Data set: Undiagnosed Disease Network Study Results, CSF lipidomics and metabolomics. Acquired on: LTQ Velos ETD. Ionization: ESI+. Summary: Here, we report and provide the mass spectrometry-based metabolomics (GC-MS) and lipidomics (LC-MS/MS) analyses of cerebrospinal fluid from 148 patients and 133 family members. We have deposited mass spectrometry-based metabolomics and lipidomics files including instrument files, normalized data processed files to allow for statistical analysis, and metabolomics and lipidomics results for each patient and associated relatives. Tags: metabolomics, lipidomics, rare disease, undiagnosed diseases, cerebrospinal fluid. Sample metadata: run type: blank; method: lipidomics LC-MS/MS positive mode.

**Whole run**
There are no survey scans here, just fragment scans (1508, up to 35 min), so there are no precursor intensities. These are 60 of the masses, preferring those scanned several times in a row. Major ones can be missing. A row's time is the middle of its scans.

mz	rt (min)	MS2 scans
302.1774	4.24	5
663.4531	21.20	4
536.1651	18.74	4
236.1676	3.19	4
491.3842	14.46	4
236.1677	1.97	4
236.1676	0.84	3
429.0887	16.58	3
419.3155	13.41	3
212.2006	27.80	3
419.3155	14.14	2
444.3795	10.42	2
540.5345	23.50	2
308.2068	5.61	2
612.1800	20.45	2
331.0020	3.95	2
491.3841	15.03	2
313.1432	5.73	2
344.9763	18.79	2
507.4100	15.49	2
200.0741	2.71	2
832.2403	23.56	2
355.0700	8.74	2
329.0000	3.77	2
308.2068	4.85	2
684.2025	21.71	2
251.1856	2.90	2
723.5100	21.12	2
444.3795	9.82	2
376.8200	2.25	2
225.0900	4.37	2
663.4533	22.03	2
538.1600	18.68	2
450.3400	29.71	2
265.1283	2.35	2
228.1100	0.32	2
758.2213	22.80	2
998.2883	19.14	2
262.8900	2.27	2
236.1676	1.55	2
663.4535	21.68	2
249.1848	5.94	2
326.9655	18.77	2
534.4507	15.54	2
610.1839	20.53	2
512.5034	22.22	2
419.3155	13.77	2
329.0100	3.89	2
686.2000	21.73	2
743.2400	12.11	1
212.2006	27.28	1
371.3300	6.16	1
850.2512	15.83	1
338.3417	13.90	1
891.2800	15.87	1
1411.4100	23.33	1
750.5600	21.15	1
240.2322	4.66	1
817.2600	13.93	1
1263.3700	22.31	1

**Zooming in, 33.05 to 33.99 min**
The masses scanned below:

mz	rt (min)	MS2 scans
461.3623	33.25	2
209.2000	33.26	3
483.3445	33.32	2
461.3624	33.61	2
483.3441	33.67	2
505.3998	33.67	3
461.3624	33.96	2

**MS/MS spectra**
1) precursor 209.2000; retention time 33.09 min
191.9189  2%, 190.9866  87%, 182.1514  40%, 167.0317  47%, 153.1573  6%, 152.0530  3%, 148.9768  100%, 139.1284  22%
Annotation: Ion formula probably C13H25N2+. A better scan would help confirm this. Some main peaks are unassigned, so the spectrum may be mixed.

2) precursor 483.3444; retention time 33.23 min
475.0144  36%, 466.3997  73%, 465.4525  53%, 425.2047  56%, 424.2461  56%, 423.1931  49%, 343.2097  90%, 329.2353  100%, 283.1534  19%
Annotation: Ion formula probably C29H48NaO4+. Another ion of the same compound would help confirm this.

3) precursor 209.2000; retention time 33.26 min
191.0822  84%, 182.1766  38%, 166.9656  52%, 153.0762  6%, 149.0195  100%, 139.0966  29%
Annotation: Likely siloxane background ion. A better scan would help confirm this.

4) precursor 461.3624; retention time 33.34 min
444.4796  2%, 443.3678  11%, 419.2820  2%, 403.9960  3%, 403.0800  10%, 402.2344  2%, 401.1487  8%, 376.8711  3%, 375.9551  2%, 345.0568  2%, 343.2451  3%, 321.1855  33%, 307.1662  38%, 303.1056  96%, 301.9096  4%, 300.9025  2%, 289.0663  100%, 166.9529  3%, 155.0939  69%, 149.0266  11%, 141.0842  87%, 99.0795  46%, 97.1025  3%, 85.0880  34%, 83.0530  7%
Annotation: Ion formula probably C29H49O4+. Another ion of the same compound would help confirm this. Some main peaks are unassigned, so the spectrum may be mixed.

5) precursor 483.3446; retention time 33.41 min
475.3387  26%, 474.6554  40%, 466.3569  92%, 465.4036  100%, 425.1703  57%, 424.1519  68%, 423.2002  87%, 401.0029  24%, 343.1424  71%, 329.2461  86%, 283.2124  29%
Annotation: Ion formula probably C29H48NaO4+. Another ion of the same compound would help confirm this.

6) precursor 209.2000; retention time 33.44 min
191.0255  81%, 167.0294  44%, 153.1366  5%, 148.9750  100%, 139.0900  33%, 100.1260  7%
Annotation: Likely siloxane background ion. A better scan would help confirm this.

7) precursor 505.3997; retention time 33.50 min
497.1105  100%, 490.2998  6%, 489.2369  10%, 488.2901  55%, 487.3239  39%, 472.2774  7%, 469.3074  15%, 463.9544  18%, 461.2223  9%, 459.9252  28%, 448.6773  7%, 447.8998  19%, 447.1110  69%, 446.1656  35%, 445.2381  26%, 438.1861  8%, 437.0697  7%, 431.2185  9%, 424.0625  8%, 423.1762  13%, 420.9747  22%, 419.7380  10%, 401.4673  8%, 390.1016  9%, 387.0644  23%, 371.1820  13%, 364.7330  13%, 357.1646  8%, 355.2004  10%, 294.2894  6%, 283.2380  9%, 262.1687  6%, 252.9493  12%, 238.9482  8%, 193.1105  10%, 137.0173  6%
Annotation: Ion formula probably C30H53N2O4+. A better scan would help confirm this. Some main peaks are unassigned, so the spectrum may be mixed.

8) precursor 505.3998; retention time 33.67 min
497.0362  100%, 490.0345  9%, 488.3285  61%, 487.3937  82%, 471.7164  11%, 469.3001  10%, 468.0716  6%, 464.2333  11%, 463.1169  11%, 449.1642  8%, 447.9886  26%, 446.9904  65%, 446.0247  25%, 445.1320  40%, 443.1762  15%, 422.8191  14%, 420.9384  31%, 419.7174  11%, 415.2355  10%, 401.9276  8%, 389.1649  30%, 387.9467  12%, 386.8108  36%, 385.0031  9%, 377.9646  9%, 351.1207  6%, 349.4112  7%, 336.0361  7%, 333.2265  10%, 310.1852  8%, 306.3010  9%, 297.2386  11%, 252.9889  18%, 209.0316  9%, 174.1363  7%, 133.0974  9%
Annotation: Ion formula probably C30H53N2O4+. A better scan would help confirm this.

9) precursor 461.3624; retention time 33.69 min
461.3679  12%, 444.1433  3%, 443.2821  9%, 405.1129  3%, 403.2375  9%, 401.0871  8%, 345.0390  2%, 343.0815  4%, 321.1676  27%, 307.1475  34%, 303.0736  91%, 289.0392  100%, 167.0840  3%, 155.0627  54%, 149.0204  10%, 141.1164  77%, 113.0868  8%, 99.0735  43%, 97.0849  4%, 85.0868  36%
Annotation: Ion formula probably C29H49O4+. Another ion of the same compound would help confirm this. Some main peaks are unassigned, so the spectrum may be mixed.

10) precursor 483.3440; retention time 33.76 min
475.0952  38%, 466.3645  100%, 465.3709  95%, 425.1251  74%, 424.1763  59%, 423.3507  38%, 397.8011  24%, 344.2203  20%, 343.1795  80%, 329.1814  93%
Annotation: Ion formula probably C29H48NaO4+. Another ion of the same compound would help confirm this.

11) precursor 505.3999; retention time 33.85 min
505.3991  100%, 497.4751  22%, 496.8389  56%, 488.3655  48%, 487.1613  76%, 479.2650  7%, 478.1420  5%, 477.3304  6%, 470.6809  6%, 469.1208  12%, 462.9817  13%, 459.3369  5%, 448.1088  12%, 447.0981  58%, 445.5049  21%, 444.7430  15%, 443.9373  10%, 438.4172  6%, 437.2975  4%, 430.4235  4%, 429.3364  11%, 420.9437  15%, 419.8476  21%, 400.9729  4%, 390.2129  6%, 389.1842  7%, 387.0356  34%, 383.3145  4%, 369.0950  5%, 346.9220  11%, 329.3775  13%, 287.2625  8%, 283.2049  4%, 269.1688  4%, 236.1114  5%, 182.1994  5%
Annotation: Ion formula probably C30H53N2O4+. A better scan would help confirm this. Some main peaks are unassigned, so the spectrum may be mixed.

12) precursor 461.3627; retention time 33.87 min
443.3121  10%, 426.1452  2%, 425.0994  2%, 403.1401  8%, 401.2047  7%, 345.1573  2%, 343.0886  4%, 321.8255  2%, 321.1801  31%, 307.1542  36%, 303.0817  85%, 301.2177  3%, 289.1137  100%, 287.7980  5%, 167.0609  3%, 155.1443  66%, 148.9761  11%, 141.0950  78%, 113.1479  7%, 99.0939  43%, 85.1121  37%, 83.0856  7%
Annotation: Ion formula probably C29H49O4+. Another ion of the same compound would help confirm this. Some main peaks are unassigned, so the spectrum may be mixed.

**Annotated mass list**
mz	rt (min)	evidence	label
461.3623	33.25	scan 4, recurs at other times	tentatively C29H49O4+ (the spectrum may be mixed) (perhaps background, or a peak's tail)
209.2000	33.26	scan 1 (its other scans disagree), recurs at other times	tentatively C13H25N2+ (the spectrum may be mixed) (perhaps background, or a peak's tail)
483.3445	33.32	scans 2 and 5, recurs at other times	tentatively C29H48NaO4+ (perhaps background, or a peak's tail)
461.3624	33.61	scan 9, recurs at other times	tentatively C29H49O4+ (the spectrum may be mixed) (perhaps background, or a peak's tail)
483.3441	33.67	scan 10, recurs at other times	tentatively C29H48NaO4+ (perhaps background, or a peak's tail)
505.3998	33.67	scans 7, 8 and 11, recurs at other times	tentatively C30H53N2O4+ (the spectrum may be mixed) (perhaps background, or a peak's tail)
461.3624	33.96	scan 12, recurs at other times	tentatively C29H49O4+ (the spectrum may be mixed) (perhaps background, or a peak's tail)